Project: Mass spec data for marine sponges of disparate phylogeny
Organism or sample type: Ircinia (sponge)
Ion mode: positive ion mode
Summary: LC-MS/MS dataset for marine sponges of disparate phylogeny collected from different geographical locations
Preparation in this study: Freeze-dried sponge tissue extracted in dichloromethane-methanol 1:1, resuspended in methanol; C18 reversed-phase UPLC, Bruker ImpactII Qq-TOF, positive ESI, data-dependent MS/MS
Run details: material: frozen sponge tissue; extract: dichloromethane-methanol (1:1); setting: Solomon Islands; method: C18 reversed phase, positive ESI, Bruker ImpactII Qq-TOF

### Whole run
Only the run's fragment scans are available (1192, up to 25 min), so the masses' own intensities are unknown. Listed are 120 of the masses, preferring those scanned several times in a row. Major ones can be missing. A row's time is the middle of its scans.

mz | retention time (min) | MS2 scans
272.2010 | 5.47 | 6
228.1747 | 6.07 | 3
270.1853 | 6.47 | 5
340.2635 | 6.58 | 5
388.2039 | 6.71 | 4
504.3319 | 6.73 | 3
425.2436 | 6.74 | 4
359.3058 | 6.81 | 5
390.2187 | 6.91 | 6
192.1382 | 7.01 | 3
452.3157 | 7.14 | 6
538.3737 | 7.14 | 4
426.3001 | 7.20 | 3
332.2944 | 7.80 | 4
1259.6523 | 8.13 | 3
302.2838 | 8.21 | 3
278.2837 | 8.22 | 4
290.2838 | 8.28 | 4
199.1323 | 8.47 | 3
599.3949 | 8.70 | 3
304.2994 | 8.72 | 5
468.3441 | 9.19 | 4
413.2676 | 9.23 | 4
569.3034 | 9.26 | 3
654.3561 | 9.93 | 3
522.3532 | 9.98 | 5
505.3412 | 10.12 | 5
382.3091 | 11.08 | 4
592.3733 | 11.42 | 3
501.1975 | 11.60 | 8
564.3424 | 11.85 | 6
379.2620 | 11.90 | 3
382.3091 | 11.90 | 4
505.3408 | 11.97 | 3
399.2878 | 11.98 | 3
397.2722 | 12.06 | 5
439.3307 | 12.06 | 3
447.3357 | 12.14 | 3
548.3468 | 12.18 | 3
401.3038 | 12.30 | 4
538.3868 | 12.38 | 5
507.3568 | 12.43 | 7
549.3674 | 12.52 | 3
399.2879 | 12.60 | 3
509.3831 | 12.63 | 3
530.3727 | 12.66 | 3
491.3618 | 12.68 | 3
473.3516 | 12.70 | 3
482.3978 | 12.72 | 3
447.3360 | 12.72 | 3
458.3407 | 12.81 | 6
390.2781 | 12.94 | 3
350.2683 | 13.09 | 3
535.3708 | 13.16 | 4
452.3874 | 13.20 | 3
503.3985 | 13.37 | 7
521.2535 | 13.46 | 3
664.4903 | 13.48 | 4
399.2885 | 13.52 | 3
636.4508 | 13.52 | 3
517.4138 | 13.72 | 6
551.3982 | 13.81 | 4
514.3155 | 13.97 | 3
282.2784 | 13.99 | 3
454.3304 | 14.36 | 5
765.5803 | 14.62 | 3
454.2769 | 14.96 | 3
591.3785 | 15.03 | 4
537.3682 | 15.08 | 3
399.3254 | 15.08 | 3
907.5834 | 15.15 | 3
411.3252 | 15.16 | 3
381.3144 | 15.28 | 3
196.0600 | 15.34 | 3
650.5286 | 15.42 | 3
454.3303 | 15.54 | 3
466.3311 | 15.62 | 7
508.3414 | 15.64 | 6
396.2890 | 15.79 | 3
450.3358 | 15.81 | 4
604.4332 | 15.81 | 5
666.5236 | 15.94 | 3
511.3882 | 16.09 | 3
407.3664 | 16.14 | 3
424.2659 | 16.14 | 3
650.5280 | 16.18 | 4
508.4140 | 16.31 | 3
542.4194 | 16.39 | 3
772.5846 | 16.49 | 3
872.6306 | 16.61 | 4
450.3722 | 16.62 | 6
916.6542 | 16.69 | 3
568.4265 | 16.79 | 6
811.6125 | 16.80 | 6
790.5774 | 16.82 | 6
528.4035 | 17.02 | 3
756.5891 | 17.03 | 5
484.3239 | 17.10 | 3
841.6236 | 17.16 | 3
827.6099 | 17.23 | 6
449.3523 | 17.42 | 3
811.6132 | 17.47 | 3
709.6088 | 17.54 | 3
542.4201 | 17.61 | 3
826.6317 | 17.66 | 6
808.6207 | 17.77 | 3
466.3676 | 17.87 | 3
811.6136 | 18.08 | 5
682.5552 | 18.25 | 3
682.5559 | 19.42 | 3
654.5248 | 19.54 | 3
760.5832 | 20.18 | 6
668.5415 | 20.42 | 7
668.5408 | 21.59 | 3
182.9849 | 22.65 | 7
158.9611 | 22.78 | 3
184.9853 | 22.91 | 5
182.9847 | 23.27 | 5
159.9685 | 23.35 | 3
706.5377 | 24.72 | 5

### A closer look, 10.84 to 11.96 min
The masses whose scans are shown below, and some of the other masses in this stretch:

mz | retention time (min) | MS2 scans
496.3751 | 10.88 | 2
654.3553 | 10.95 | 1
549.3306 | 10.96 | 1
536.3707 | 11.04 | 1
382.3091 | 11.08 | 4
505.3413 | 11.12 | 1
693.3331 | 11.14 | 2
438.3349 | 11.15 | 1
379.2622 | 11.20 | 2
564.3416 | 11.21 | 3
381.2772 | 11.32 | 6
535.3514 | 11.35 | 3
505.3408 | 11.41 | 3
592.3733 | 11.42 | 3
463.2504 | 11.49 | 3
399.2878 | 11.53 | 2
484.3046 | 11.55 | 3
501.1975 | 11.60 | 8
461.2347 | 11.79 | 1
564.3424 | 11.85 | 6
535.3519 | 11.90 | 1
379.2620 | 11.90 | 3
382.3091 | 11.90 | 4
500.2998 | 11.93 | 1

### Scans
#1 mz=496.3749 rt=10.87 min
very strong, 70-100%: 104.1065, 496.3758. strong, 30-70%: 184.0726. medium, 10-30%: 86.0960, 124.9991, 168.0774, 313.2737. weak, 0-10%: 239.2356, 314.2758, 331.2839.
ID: Likely the lipid LPC O-17:0 (C25H54NO6P, [M+H]+).
Fragment ions:
- 86.0960 = C5H12N+
- 104.1065 = C5H14NO+
- 124.9991 = C2H6O4P+
- 168.0774 = C5H15NO3P+
- 184.0726 = C5H15NO4P+
- 239.2356 = C16H31O+
- 313.2737 = C19H37O3+
- 496.3758 = C25H55NO6P+ (precursor)

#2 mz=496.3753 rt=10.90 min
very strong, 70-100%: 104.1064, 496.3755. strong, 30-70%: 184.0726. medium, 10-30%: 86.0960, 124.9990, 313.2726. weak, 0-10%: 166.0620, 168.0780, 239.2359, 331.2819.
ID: Likely the lipid LPC O-17:0 (C25H54NO6P, [M+H]+).
Fragment ions:
- 86.0960 = C5H12N+
- 104.1064 = C5H14NO+
- 124.9990 = C2H6O4P+
- 166.0620 = C5H13NO3P+
- 168.0780 = C5H15NO3P+
- 184.0726 = C5H15NO4P+
- 239.2359 = C16H31O+
- 313.2726 = C19H37O3+
- 496.3755 = C25H55NO6P+ (precursor)

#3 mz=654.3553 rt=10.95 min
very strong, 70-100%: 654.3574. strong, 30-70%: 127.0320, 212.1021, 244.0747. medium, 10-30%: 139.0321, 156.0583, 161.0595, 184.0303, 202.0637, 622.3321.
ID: Unassigned.

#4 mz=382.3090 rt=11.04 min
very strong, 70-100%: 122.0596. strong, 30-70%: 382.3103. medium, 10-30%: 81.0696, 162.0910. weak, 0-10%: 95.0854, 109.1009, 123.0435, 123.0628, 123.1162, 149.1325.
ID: C26H40NO+; most likely C26H39NO as [M+H]+. No structure assigned.
Candidates for C26H39NO [M+H]+, with the chance of each:
- CC(C)=CCCC(C)=CCCC(C)=CCCC1(C)CCc2cc(N)ccc2O1 (in silico): 12%
- CC(C)=CCCC(C)=CCCC(C)=CCCC(C)=CCc1cc(N)ccc1O (in silico): 3%
- something else: 85%
Fragment ions:
- 81.0696 = C6H9+
- 95.0854 = C7H11+
- 109.1009 = C8H13+
- 122.0596 = C7H8NO+
- 123.1162 = C9H15+
- 149.1325 = C11H17+
- 162.0910 = C10H12NO+
- 382.3103 = C26H40NO+ (precursor)

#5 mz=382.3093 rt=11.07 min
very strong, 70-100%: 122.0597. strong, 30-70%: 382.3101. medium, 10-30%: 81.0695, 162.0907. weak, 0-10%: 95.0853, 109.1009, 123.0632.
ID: C26H40NO+; most likely C26H39NO as [M+H]+. No structure assigned. Likely class: Prenol lipids.
Candidates for C26H39NO [M+H]+, with the chance of each:
- CC(C)=CCCC(C)=CCCC(C)=CCCC1(C)CCc2cc(N)ccc2O1 (in silico): 12%
- CC(C)=CCCC(C)=CCCC(C)=CCCC(C)=CCc1cc(N)ccc1O (in silico): 3%
- something else: 85%
Fragment ions:
- 81.0695 = C6H9+
- 95.0853 = C7H11+
- 109.1009 = C8H13+
- 122.0597 = C7H8NO+
- 162.0907 = C10H12NO+
- 382.3101 = C26H40NO+ (precursor)

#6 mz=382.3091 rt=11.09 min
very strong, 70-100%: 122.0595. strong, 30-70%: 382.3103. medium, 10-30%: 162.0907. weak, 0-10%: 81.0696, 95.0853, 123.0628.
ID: C26H40NO+; most likely C26H39NO as [M+H]+. No structure assigned.
Candidates for C26H39NO [M+H]+, with the chance of each:
- CC(C)=CCCC(C)=CCCC(C)=CCCC1(C)CCc2cc(N)ccc2O1 (in silico): 12%
- CC(C)=CCCC(C)=CCCC(C)=CCCC(C)=CCc1cc(N)ccc1O (in silico): 3%
- something else: 85%
Fragment ions:
- 81.0696 = C6H9+
- 95.0853 = C7H11+
- 122.0595 = C7H8NO+
- 162.0907 = C10H12NO+
- 382.3103 = C26H40NO+ (precursor)

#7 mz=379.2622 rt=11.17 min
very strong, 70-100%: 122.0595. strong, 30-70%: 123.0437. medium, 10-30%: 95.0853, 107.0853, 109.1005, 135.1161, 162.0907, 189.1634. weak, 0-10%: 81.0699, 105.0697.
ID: Fragments with one fitting formula: 135.1161 C10H15+, 123.0437 C7H7O2+, 122.0595 C7H8NO+, 109.1005 C8H13+, 107.0853 C8H11+, 105.0697 C8H9+, 95.0853 C7H11+, 81.0699 C6H9+.

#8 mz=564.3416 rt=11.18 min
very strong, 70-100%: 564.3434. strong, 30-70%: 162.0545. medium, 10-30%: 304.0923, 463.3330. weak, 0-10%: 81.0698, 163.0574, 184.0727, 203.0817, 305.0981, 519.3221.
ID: Fragments with one fitting formula: 81.0698 C6H9+.

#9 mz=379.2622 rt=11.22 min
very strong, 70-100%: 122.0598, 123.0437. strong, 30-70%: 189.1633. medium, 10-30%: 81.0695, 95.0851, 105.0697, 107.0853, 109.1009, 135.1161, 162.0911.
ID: Fragments with one fitting formula: 135.1161 C10H15+, 123.0437 C7H7O2+, 122.0598 C7H8NO+, 109.1009 C8H13+, 107.0853 C8H11+, 105.0697 C8H9+, 95.0851 C7H11+, 81.0695 C6H9+.

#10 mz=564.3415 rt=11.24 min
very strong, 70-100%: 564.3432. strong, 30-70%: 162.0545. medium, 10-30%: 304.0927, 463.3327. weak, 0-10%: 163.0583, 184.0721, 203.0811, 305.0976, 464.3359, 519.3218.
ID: Formula candidates: C33H46N3O5+, score 0.13.

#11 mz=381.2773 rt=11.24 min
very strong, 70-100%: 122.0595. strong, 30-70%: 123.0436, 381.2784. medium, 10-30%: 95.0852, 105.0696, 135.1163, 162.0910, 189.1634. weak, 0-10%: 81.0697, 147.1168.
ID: The ion is C26H37O2+.

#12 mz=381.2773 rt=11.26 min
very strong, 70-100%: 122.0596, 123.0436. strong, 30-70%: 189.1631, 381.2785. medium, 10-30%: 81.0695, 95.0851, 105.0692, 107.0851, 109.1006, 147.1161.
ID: The ion is C26H37O2+.
Fragment ions:
- 81.0695 = C6H9+
- 95.0851 = C7H11+
- 105.0692 = C8H9+
- 107.0851 = C8H11+
- 109.1006 = C8H13+
- 123.0436 = C7H7O2+
- 147.1161 = C11H15+
- 189.1631 = C14H21+ (C12H16O2 lost)
- 381.2785 = C26H37O2+ (precursor)

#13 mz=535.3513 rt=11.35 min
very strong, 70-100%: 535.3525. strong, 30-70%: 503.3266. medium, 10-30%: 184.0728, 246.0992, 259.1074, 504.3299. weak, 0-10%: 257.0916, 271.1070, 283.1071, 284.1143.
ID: Formula candidates: C33H47N2O4+, score 0.34. Neutral losses: CH4O to 503.3266.

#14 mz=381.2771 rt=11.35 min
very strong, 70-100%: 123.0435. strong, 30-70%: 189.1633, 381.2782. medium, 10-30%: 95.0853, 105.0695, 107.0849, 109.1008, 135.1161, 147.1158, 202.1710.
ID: The ion is C26H37O2+. Likely class: Prenol lipids.
Fragment ions:
- 95.0853 = C7H11+
- 105.0695 = C8H9+
- 107.0849 = C8H11+
- 109.1008 = C8H13+
- 123.0435 = C7H7O2+
- 135.1161 = C10H15+
- 147.1158 = C11H15+
- 189.1633 = C14H21+ (C12H16O2 lost)
- 202.1710 = C15H22+•
- 381.2782 = C26H37O2+ (precursor)

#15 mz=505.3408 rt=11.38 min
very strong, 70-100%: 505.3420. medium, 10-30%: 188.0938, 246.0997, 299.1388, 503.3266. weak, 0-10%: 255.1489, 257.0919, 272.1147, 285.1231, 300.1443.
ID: Formula candidates: C32H45N2O3+, score 0.20.

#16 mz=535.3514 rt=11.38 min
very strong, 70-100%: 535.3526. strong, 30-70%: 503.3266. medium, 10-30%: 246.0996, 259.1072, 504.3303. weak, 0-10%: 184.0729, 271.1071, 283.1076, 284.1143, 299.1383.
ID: Formula candidates: C33H47N2O4+, score 0.39. Neutral losses: CH4O to 503.3266.

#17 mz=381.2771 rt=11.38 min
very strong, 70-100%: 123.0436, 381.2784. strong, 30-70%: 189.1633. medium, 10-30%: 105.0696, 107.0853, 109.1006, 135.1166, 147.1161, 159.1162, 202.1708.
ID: The ion is C26H37O2+. Likely class: Prenol lipids.
Fragment ions:
- 105.0696 = C8H9+
- 107.0853 = C8H11+
- 109.1006 = C8H13+
- 123.0436 = C7H7O2+
- 135.1166 = C10H15+
- 147.1161 = C11H15+
- 159.1162 = C12H15+
- 189.1633 = C14H21+ (C12H16O2 lost)
- 202.1708 = C15H22+•
- 381.2784 = C26H37O2+ (precursor)

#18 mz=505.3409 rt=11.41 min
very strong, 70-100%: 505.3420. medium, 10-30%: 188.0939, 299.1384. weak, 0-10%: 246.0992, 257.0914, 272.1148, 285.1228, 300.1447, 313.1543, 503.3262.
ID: Formula candidates: C32H45N2O3+, score 0.40.

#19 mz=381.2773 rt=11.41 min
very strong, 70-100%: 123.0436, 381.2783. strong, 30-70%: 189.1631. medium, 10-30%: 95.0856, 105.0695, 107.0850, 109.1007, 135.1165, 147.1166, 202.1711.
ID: The ion is C26H37O2+. Likely class: Prenol lipids.
Fragment ions:
- 95.0856 = C7H11+
- 105.0695 = C8H9+
- 107.0850 = C8H11+
- 109.1007 = C8H13+
- 123.0436 = C7H7O2+
- 135.1165 = C10H15+
- 147.1166 = C11H15+
- 189.1631 = C14H21+ (C12H16O2 lost)
- 202.1711 = C15H22+•
- 381.2783 = C26H37O2+ (precursor)

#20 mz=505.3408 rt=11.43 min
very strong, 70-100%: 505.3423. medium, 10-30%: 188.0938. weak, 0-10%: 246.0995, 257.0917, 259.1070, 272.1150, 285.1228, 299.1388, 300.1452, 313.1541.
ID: Formula candidates: C32H45N2O3+, score 0.36.

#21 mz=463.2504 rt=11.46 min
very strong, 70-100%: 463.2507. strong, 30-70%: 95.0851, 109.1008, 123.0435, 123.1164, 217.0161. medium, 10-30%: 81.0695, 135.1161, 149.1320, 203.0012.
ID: The ion is C26H39O5S+. Likely class: Prenol lipids.
Fragment ions:
- 81.0695 = C6H9+
- 95.0851 = C7H11+
- 109.1008 = C8H13+
- 123.0435 = C7H7O2+
- 123.1164 = C9H15+
- 135.1161 = C10H15+
- 149.1320 = C11H17+
- 203.0012 = C7H7O5S+
- 217.0161 = C8H9O5S+
- 463.2507 = C26H39O5S+ (precursor)

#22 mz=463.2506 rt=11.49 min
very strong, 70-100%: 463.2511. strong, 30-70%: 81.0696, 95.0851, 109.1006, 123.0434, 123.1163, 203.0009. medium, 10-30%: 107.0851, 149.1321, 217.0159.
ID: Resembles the [M+H]+ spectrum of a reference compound (CC(C)=CCCC(C)=CCCC(C)=CCC=C(C)CCc1cc(O)ccc1O, m/z 383.2945); the precursor differs by +O3S. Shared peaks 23, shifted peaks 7. Ion C26H39O5S+, neutral C26H38O5S. The link is tentative.
Fragment ions:
- 81.0696 = C6H9+
- 95.0851 = C7H11+
- 107.0851 = C8H11+
- 109.1006 = C8H13+
- 123.0434 = C7H7O2+
- 123.1163 = C9H15+
- 149.1321 = C11H17+
- 203.0009 = C7H7O5S+
- 217.0159 = C8H9O5S+
- 463.2511 = C26H39O5S+ (precursor)

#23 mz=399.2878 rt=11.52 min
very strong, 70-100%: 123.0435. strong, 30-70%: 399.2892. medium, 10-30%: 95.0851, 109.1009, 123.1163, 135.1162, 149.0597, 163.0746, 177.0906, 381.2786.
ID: C26H39O3+; most likely C26H38O3 as [M+H]+. No structure assigned. Likely class: Prenol lipids.
Candidates for C26H38O3 [M+H]+, with the chance of each:
- CC(C)=CCCC(C)=CCCC(C)=CCC=C(C)CCc1cc(O)cc(O)c1O: 17%
- something else: 83%
Fragment ions:
- 95.0851 = C7H11+
- 109.1009 = C8H13+
- 123.0435 = C7H7O2+
- 123.1163 = C9H15+
- 135.1162 = C10H15+
- 149.0597 = C9H9O2+
- 163.0746 = C10H11O2+
- 177.0906 = C11H13O2+
- 381.2786 = C26H37O2+ (H2O lost)
- 399.2892 = C26H39O3+ (precursor)

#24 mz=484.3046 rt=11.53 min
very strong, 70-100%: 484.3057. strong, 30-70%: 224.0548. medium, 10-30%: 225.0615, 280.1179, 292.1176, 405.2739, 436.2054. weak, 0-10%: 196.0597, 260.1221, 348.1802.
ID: C29H42NO5+; most likely C29H41NO5 as [M+H]+. No structure assigned. Likely class: Prenol lipids.
Fragment ions:
- 196.0597 = C9H10NO4+
- 224.0548 = C10H10NO5+
- 280.1179 = C14H18NO5+
- 292.1176 = C15H18NO5+ (C14H24 lost)
- 348.1802 = C19H26NO5+ (C10H16 lost)
- 484.3057 = C29H42NO5+ (precursor)

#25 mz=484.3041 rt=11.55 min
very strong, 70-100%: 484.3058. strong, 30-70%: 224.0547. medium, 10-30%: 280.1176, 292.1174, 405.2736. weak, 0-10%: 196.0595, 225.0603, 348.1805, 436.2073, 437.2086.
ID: C29H42NO5+; most likely C29H41NO5 as [M+H]+. No structure assigned.
Fragment ions:
- 196.0595 = C9H10NO4+
- 224.0547 = C10H10NO5+
- 280.1176 = C14H18NO5+
- 292.1174 = C15H18NO5+ (C14H24 lost)
- 348.1805 = C19H26NO5+ (C10H16 lost)
- 484.3058 = C29H42NO5+ (precursor)

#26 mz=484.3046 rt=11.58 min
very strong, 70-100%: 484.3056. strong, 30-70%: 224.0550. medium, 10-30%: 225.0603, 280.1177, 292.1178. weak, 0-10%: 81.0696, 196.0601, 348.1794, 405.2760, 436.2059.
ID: C29H42NO5+; most likely C29H41NO5 as [M+H]+. No structure assigned.
Fragment ions:
- 81.0696 = C6H9+
- 196.0601 = C9H10NO4+
- 224.0550 = C10H10NO5+
- 280.1177 = C14H18NO5+
- 292.1178 = C15H18NO5+ (C14H24 lost)
- 348.1794 = C19H26NO5+ (C10H16 lost)
- 405.2760 = C28H37O2+ (CH5NO3 lost)
- 484.3056 = C29H42NO5+ (precursor)

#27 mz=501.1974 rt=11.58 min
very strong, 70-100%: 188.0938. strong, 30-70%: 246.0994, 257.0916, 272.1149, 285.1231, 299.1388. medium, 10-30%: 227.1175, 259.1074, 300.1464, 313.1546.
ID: Formula candidates: C24H29N4O8+, score 0.11.

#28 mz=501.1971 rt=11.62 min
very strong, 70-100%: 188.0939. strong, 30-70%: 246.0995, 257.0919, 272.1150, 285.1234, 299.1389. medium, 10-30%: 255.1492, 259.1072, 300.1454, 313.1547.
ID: Formula candidates: C24H29N4O8+, score 0.12.

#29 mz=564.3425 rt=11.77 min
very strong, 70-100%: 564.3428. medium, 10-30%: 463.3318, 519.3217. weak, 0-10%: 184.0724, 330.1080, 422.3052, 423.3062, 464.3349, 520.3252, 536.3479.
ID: Formula candidates: C33H46N3O5+, score 0.35. Neutral losses: CO to 536.3479, CH3NO to 519.3217.

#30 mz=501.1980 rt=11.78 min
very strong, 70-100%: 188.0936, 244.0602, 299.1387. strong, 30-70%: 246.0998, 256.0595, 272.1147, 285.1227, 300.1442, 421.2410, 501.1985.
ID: Formula candidates: C19H34N4NaO8S+, score 0.11. Neutral losses: SO3 to 421.2410.

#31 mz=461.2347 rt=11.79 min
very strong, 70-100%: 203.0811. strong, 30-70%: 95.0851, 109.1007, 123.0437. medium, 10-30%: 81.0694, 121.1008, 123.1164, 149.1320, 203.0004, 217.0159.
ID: Fragments with one fitting formula: 149.1320 C11H17+, 123.1164 C9H15+, 123.0437 C7H7O2+, 121.1008 C9H13+, 109.1007 C8H13+, 95.0851 C7H11+, 81.0694 C6H9+.

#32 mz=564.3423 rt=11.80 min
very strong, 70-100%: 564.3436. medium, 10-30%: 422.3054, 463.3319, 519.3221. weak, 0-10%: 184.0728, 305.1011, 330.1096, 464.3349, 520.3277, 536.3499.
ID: Formula candidates: C31H51NO6P+, score 0.26. Neutral losses: CH3NO to 519.3221.

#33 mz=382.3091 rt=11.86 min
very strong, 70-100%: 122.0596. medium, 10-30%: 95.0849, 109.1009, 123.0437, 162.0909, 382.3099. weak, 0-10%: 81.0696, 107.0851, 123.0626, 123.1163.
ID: C26H40NO+; most likely C26H39NO as [M+H]+. No structure assigned. Likely class: Prenol lipids.
Candidates for C26H39NO [M+H]+, with the chance of each:
- CC(C)=CCCC(C)=CCCC(C)=CCCC1(C)CCc2cc(N)ccc2O1 (in silico): 12%
- CC(C)=CCCC(C)=CCCC(C)=CCCC(C)=CCc1cc(N)ccc1O (in silico): 3%
- something else: 85%
Fragment ions:
- 81.0696 = C6H9+
- 95.0849 = C7H11+
- 107.0851 = C8H11+
- 109.1009 = C8H13+
- 122.0596 = C7H8NO+
- 123.1163 = C9H15+
- 162.0909 = C10H12NO+
- 382.3099 = C26H40NO+ (precursor)

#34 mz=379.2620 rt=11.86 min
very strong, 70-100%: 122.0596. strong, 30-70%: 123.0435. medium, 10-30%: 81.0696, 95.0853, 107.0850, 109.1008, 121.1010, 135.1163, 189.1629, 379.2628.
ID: The ion is C26H35O2+. This ion alone may not settle the call.
Fragment ions:
- 81.0696 = C6H9+
- 95.0853 = C7H11+
- 107.0850 = C8H11+
- 109.1008 = C8H13+
- 121.1010 = C9H13+
- 123.0435 = C7H7O2+
- 135.1163 = C10H15+
- 189.1629 = C14H21+ (C12H14O2 lost)
- 379.2628 = C26H35O2+ (precursor)

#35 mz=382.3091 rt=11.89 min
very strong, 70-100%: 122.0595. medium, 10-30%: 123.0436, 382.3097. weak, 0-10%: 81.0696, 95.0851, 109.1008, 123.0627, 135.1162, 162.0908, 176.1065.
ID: C26H40NO+; most likely C26H39NO as [M+H]+. No structure assigned. Likely class: Prenol lipids.
Candidates for C26H39NO [M+H]+, with the chance of each:
- CC(C)=CCCC(C)=CCCC(C)=CCCC1(C)CCc2cc(N)ccc2O1 (in silico): 12%
- CC(C)=CCCC(C)=CCCC(C)=CCCC(C)=CCc1cc(N)ccc1O (in silico): 3%
- something else: 85%
Fragment ions:
- 81.0696 = C6H9+
- 95.0851 = C7H11+
- 109.1008 = C8H13+
- 122.0595 = C7H8NO+
- 135.1162 = C10H15+
- 162.0908 = C10H12NO+
- 176.1065 = C11H14NO+
- 382.3097 = C26H40NO+ (precursor)

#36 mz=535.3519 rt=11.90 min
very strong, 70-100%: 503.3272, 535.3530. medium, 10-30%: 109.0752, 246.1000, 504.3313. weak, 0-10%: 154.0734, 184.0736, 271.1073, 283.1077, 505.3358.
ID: Best ion formula, uncertain: C33H47N2O4+.
Candidates for C33H46N2O4 [M+H]+, with the chance of each:
- COC(C)(C)c1cc(-c2cc(C(=O)NC3CCOCC3)c(C)n2CC2CCCCC2)cc2c1OCCC21CC1: 13%
- something else: 87%
Fragment ions:
- 109.0752 = C6H9N2+
- 246.1000 = C13H14N2O3+•
- 271.1073 = C15H15N2O3+
- 283.1077 = C16H15N2O3+
- 503.3272 = C32H43N2O3+ (CH4O lost)
- 535.3530 = C33H47N2O4+ (precursor)

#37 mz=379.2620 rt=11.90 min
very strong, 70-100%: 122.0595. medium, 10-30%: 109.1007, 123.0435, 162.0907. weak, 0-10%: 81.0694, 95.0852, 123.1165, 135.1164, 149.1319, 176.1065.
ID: The ion is C26H35O2+. This ion alone may not settle the call. Much of the strong signal is not assigned to this ion.

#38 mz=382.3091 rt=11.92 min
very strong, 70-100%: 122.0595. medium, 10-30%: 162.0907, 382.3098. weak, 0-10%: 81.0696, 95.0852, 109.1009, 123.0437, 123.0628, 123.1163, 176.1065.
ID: C26H40NO+; most likely C26H39NO as [M+H]+. No structure assigned.
Candidates for C26H39NO [M+H]+, with the chance of each:
- CC(C)=CCCC(C)=CCCC(C)=CCCC1(C)CCc2cc(N)ccc2O1 (in silico): 12%
- CC(C)=CCCC(C)=CCCC(C)=CCCC(C)=CCc1cc(N)ccc1O (in silico): 3%
- something else: 85%
Fragment ions:
- 81.0696 = C6H9+
- 95.0852 = C7H11+
- 109.1009 = C8H13+
- 122.0595 = C7H8NO+
- 123.1163 = C9H15+
- 162.0907 = C10H12NO+
- 176.1065 = C11H14NO+
- 382.3098 = C26H40NO+ (precursor)

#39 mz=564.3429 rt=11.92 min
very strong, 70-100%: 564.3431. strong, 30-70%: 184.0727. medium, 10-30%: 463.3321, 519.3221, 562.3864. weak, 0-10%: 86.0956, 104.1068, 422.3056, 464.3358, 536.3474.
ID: Neutral losses: CH3NO to 519.3221. Fragments with one fitting formula: 104.1068 C5H14NO+, 86.0956 C5H12N+.

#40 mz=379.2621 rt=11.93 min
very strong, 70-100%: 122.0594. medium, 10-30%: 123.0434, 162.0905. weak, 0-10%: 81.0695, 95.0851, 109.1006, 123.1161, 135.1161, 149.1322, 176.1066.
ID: The ion is C26H35O2+. This ion alone may not settle the call. Much of the strong signal is not assigned to this ion.

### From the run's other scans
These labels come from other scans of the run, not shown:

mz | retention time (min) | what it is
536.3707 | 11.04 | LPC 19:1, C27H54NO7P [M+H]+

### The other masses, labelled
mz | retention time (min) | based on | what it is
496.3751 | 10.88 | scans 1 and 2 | likely LPC O-17:0, C25H54NO6P [M+H]+
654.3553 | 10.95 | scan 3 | no label
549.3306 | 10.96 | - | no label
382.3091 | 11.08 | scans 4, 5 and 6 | probably C26H39NO [M+H]+
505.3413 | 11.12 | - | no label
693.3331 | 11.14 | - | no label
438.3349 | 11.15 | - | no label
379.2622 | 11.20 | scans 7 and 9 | no label
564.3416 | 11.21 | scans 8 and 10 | no label
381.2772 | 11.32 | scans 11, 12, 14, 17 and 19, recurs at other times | probably C26H37O2+ (perhaps background, or a peak's tail)
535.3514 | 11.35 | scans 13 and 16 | no label
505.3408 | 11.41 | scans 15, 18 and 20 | no label
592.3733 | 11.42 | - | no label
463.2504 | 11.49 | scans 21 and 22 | probably C26H38O5S [M+H]+
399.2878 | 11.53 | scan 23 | probably C26H38O3 [M+H]+
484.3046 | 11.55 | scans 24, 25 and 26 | probably C29H41NO5 [M+H]+
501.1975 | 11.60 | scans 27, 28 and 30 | no label
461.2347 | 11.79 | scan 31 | no label
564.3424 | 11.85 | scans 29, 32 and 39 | no label
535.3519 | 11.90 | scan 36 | tentatively C33H47N2O4+
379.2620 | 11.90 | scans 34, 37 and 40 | probably C26H35O2+
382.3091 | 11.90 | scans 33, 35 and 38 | probably C26H39NO [M+H]+
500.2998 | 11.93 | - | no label